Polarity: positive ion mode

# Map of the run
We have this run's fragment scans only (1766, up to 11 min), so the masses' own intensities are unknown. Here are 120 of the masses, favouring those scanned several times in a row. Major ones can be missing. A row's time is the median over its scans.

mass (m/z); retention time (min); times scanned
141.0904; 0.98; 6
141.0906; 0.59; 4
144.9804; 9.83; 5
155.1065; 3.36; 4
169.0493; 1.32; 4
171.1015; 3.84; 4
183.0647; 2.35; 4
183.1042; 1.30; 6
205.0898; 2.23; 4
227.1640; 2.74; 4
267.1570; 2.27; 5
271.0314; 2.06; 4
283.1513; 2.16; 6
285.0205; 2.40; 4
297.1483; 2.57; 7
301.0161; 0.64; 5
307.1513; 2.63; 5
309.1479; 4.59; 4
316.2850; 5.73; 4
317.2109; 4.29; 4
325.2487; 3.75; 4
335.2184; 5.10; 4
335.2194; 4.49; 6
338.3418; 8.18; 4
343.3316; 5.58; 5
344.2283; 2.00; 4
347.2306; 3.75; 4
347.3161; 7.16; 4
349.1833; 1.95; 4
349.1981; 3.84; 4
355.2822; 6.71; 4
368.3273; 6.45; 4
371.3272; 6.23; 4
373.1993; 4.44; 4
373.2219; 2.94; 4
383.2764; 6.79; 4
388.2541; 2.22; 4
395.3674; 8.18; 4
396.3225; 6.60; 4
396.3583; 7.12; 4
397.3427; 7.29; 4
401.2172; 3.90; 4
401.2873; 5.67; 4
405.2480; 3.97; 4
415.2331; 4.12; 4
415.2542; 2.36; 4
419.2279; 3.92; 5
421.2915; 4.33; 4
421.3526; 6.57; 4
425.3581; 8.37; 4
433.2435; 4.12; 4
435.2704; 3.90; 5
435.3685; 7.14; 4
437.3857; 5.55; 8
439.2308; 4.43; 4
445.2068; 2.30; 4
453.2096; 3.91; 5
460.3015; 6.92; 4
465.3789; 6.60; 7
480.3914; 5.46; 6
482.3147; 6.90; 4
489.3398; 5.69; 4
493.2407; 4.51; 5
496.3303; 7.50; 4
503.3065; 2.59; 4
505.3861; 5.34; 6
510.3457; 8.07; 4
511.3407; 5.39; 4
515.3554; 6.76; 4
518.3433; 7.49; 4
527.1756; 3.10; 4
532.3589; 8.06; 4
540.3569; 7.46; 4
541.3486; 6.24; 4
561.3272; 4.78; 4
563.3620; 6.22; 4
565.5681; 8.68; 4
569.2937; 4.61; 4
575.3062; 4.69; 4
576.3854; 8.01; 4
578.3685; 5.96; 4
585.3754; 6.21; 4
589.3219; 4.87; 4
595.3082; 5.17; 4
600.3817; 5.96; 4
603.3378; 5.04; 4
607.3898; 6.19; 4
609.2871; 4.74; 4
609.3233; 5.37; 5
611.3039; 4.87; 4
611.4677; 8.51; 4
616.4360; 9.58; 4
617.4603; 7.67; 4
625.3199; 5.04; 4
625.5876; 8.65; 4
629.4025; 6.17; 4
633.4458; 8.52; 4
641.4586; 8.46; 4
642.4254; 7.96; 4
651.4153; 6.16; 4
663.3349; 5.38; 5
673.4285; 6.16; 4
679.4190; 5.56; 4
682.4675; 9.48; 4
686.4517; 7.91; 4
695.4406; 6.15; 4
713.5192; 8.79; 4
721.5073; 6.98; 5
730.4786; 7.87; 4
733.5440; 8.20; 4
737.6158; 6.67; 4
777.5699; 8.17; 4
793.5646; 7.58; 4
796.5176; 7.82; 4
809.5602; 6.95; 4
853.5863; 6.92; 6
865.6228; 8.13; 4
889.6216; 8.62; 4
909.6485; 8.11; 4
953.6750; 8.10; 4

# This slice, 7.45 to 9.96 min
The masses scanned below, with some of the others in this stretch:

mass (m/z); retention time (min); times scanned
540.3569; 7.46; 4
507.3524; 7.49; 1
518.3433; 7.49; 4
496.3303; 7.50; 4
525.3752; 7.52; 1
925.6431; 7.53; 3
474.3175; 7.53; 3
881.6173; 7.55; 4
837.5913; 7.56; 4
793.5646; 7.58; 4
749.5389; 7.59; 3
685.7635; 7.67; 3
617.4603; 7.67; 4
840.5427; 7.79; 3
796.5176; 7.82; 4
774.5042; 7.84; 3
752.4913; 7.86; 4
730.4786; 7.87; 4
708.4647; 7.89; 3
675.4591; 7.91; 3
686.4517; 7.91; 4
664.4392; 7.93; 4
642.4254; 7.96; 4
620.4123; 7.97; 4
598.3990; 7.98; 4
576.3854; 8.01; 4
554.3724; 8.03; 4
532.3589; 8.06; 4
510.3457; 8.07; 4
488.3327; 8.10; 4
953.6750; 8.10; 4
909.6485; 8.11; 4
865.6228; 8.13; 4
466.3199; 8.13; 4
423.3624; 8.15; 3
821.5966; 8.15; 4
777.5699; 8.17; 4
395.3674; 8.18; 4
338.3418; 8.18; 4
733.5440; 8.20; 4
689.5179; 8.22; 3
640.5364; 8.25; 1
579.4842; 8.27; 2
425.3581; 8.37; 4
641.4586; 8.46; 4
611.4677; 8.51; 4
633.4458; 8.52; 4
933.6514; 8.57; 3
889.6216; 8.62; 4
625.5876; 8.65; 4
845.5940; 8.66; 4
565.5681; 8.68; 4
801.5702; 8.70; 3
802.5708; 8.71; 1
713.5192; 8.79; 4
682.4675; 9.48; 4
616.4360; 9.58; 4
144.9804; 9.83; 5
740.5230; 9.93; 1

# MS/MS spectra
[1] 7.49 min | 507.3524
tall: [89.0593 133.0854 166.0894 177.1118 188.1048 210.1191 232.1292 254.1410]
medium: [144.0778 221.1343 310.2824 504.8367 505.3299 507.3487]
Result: By mass alone: 89.0593 C4H9O2+. Possible markers: 89.0593 (polyethylene glycol unit). No formula scored well. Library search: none.

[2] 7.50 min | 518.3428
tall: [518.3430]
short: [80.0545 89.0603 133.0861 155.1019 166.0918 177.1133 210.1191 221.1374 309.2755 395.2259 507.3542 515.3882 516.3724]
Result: By mass alone: 133.0861 C6H13O3+, 89.0603 C4H9O2+. Possible markers: 133.0861 (polyethylene glycol unit), 89.0603 (polyethylene glycol unit). No formula scored well. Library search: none.

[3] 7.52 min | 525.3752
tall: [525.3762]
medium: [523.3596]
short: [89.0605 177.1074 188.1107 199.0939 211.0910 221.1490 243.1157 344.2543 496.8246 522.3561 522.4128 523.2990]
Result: The ion is C28H54NaO7+. A better scan would help confirm this.

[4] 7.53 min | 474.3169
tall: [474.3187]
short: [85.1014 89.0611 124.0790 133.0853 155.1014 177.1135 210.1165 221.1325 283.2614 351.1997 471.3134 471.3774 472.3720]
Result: By mass alone: 85.1014 C6H13+. No formula scored well. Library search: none.

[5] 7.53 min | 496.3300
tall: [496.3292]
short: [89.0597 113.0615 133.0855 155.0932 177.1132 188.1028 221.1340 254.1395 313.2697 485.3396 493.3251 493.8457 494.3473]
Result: By mass alone: 89.0597 C4H9O2+. Possible markers: 89.0597 (polyethylene glycol unit). No formula scored well. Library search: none.

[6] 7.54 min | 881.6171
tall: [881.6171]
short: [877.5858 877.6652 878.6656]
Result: Best ion formula, uncertain: C44H90NaO15+. This ion alone may not settle the call.

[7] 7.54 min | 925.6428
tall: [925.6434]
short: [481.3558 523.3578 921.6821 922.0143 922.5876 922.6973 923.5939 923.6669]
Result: Best ion formula, uncertain: C46H94NaO16+. This ion alone may not settle the call.

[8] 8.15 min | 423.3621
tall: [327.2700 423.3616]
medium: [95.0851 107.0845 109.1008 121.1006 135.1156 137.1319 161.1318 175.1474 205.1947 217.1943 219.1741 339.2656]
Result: C30H47O+; most likely C30H46O as [M+H]+. No structure assigned.
Fragment ions: 423.3616 = precursor; 219.1741 = C15H23O+; 217.1943 = C16H25+; 205.1947 = C15H25+; 175.1474 = C13H19+; 161.1318 = C12H17+; 137.1319 = C10H17+; 121.1006 = C9H13+; 109.1008 = C8H13+; 107.0845 = C8H11+; 95.0851 = C7H11+

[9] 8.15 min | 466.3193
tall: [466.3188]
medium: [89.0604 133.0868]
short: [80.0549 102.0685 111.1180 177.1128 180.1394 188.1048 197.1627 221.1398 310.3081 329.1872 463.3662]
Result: By mass alone: 89.0604 C4H9O2+. Possible markers: 89.0604 (polyethylene glycol unit). No formula scored well. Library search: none.

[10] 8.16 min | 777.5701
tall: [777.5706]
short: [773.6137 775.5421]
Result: Best ion formula, uncertain: C40H82NaO12+. This ion alone may not settle the call.

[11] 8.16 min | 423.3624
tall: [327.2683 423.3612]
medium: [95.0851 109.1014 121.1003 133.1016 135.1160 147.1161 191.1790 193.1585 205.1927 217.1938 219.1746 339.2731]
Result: C30H47O+; most likely C30H46O as [M+H]+. No structure assigned.
Fragment ions: 423.3612 = precursor; 327.2683 = C23H35O+ loss of C7H12; 219.1746 = C15H23O+; 193.1585 = C13H21O+; 191.1790 = C14H23+; 147.1161 = C11H15+; 135.1160 = C10H15+; 133.1016 = C10H13+; 121.1003 = C9H13+; 109.1014 = C8H13+; 95.0851 = C7H11+

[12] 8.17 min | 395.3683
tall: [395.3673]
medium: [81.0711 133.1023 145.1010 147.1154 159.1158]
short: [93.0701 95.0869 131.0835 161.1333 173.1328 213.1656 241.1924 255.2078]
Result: Best ion formula, uncertain: C29H47+. A better scan would help confirm this.

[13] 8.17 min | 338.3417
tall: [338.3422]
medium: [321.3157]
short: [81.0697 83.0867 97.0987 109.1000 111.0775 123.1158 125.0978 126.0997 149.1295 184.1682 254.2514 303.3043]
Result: Probably FA 22:1 amide, C22H43NO, as [M+H]+.

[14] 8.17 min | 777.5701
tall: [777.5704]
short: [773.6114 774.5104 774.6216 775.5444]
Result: Best ion formula, uncertain: C40H82NaO12+. This ion alone may not settle the call.

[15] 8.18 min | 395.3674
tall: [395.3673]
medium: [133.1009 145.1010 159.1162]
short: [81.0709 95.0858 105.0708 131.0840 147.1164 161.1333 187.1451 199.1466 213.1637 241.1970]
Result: Best ion formula, uncertain: C29H47+. Class: Steroids and steroid derivatives.
Ranked candidates: Ikshusterol, CCC(CCC(C)C1CCC2C3C(O)C=C4CC(O)CCC4(C)C3CCC12C)C(C)C as [M+H-2H2O]+ 19%; Stigmast-4-ene-3,6-diol, CCC(CCC(C)C1CCC2C3CC(O)C4=CC(O)CCC4(C)C3CCC12C)C(C)C as [M+H-2H2O]+ 4%; CCC(CCC(C)C1CCC2C3C=CC4=CC=CCC4(C)C3CCC12C)C(C)C as [M+H]+ 4%; something else 73%
Fragment ions: 395.3673 = precursor; 213.1637 = C16H21+ loss of C13H26; 161.1333 = C12H17+; 159.1162 = C12H15+; 147.1164 = C11H15+; 145.1010 = C11H13+; 133.1009 = C10H13+; 95.0858 = C7H11+

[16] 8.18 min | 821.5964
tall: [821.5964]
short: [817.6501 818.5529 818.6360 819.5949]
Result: Best ion formula, uncertain: C42H86NaO13+. This ion alone may not settle the call.

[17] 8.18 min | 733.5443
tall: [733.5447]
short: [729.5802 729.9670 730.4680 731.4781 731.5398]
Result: Best ion formula, uncertain: C38H78NaO11+. This ion alone may not settle the call.

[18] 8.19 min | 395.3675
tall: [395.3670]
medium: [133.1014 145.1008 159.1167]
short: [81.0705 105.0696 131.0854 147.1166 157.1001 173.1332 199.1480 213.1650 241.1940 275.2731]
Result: Best ion formula, uncertain: C29H47+. Class: Steroids and steroid derivatives.
Ranked candidates: Ikshusterol, CCC(CCC(C)C1CCC2C3C(O)C=C4CC(O)CCC4(C)C3CCC12C)C(C)C as [M+H-2H2O]+ 19%; Stigmast-4-ene-3,6-diol, CCC(CCC(C)C1CCC2C3CC(O)C4=CC(O)CCC4(C)C3CCC12C)C(C)C as [M+H-2H2O]+ 4%; CCC(CCC(C)C1CCC2C3C=CC4=CC=CCC4(C)C3CCC12C)C(C)C as [M+H]+ 4%; something else 73%
Fragment ions: 395.3670 = precursor; 275.2731 = C20H35+ loss of C9H12; 241.1940 = C18H25+ loss of C11H22; 199.1480 = C15H19+ loss of C14H28; 173.1332 = C13H17+; 159.1167 = C12H15+; 147.1166 = C11H15+; 145.1008 = C11H13+; 133.1014 = C10H13+; 131.0854 = C10H11+; 105.0696 = C8H9+; 81.0705 = C6H9+

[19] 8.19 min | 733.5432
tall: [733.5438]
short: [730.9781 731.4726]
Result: Best ion formula, uncertain: C38H78NaO11+. This ion alone may not settle the call.

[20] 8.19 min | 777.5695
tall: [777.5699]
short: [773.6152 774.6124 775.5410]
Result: Best ion formula, uncertain: C40H82NaO12+. This ion alone may not settle the call.

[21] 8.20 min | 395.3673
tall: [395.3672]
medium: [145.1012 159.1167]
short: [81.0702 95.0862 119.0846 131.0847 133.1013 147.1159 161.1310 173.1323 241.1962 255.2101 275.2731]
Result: Best ion formula, uncertain: C29H47+. Class: Steroids and steroid derivatives.
Ranked candidates: Ikshusterol, CCC(CCC(C)C1CCC2C3C(O)C=C4CC(O)CCC4(C)C3CCC12C)C(C)C as [M+H-2H2O]+ 19%; Stigmast-4-ene-3,6-diol, CCC(CCC(C)C1CCC2C3CC(O)C4=CC(O)CCC4(C)C3CCC12C)C(C)C as [M+H-2H2O]+ 4%; CCC(CCC(C)C1CCC2C3C=CC4=CC=CCC4(C)C3CCC12C)C(C)C as [M+H]+ 4%; something else 73%
Fragment ions: 395.3672 = precursor; 275.2731 = C20H35+ loss of C9H12; 255.2101 = C19H27+ loss of C10H20; 173.1323 = C13H17+; 159.1167 = C12H15+; 147.1159 = C11H15+; 145.1012 = C11H13+; 133.1013 = C10H13+; 131.0847 = C10H11+; 119.0846 = C9H11+; 95.0862 = C7H11+; 81.0702 = C6H9+

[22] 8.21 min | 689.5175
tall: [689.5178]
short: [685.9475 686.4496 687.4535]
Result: Best ion formula, uncertain: C36H74NaO10+. This ion alone may not settle the call.

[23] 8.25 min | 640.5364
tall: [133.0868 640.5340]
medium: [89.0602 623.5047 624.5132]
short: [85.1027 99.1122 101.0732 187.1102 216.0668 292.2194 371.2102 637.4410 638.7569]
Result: Likely CCCCCCCCCCCCCCCCCCOCCOCCOCCOCCOCCOCCOCCOCCO or a close isomer (C34H70O9, [M+NH4]+).

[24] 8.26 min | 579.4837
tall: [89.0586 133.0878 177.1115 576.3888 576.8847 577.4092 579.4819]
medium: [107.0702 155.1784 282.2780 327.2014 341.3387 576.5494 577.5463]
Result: Best ion formula, uncertain: C32H67O8+. Some main peaks are unassigned, so the spectrum may be mixed.

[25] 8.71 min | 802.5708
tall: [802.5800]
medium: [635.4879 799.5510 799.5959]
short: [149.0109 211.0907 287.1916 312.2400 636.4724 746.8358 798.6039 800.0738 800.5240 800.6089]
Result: Best ion formula, uncertain: C42H82NaO12+. What was isolated is the M+1 isotope of that ion.

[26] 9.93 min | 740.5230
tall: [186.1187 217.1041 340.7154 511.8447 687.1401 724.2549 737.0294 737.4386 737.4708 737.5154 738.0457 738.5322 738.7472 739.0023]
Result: Best ion formula, uncertain: C41H75NO8P+.

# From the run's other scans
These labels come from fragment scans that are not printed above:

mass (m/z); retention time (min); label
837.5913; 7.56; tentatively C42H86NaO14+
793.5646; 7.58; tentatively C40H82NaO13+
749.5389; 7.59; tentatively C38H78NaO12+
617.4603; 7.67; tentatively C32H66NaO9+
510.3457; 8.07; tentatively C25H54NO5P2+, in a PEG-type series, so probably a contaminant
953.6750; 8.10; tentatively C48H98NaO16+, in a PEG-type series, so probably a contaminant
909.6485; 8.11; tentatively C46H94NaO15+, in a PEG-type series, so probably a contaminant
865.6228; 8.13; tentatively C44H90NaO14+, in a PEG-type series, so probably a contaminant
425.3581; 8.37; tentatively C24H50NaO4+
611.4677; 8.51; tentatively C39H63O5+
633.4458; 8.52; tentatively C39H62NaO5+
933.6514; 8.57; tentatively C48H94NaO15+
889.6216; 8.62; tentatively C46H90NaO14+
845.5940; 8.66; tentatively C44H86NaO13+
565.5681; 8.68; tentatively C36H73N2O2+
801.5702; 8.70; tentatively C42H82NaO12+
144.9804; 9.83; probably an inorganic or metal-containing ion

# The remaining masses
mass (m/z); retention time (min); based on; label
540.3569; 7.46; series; likely a PEG-type polymer or detergent, in a series 44.026 Da apart in neutral mass
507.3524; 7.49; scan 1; unknown
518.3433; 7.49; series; likely a PEG-type polymer or detergent, in a series 44.026 Da apart in neutral mass
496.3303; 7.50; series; likely a PEG-type polymer or detergent, in a series 44.026 Da apart in neutral mass
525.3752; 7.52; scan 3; probably C28H54NaO7+
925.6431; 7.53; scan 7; tentatively C46H94NaO16+
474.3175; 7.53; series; likely a PEG-type polymer or detergent, in a series 44.026 Da apart in neutral mass
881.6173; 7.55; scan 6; tentatively C44H90NaO15+
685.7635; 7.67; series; likely a PEG-type polymer or detergent, in a series 44.026 Da apart in neutral mass
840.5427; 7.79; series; likely a PEG-type polymer or detergent, in a series 44.026 Da apart in neutral mass
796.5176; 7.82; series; likely a PEG-type polymer or detergent, in a series 44.026 Da apart in neutral mass
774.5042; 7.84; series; likely a PEG-type polymer or detergent, in a series 44.026 Da apart in neutral mass
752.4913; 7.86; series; likely a PEG-type polymer or detergent, in a series 44.026 Da apart in neutral mass
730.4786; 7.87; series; likely a PEG-type polymer or detergent, in a series 44.026 Da apart in neutral mass
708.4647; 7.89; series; likely a PEG-type polymer or detergent, in a series 44.026 Da apart in neutral mass
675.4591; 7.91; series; likely a PEG-type polymer or detergent, in a series 44.026 Da apart in neutral mass
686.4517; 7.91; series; likely a PEG-type polymer or detergent, in a series 44.026 Da apart in neutral mass
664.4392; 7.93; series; likely a PEG-type polymer or detergent, in a series 44.026 Da apart in neutral mass
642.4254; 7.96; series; likely a PEG-type polymer or detergent, in a series 44.026 Da apart in neutral mass
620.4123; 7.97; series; likely a PEG-type polymer or detergent, in a series 44.026 Da apart in neutral mass
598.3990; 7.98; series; likely a PEG-type polymer or detergent, in a series 44.026 Da apart in neutral mass
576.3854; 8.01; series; likely a PEG-type polymer or detergent, in a series 44.026 Da apart in neutral mass
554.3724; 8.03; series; likely a PEG-type polymer or detergent, in a series 44.026 Da apart in neutral mass
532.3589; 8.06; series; likely a PEG-type polymer or detergent, in a series 44.026 Da apart in neutral mass
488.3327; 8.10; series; likely a PEG-type polymer or detergent, in a series 44.026 Da apart in neutral mass
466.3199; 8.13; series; likely a PEG-type polymer or detergent, in a series 44.026 Da apart in neutral mass
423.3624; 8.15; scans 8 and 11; probably C30H46O [M+H]+
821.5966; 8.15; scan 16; tentatively C42H86NaO13+, in a PEG-type series, so probably a contaminant
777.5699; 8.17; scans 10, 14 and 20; tentatively C40H82NaO12+, in a PEG-type series, so probably a contaminant
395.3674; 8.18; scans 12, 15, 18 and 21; tentatively C29H47+
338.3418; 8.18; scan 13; likely FA 22:1 amide, C22H43NO [M+H]+, usually a lab contaminant
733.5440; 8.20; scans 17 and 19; tentatively C38H78NaO11+, in a PEG-type series, so probably a contaminant
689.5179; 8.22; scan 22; tentatively C36H74NaO10+, in a PEG-type series, so probably a contaminant
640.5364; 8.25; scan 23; likely CCCCCCCCCCCCCCCCCCOCCOCCOCCOCCOCCOCCOCCOCCO or an isomer, C34H70O9 [M+NH4]+, usually a lab contaminant
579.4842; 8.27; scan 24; tentatively C32H67O8+ (the spectrum may be mixed)
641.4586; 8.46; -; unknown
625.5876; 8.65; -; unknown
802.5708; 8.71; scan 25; perhaps an isotope peak of C42H82NaO12+
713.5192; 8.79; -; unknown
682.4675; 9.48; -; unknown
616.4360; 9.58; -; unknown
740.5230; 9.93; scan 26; tentatively C41H75NO8P+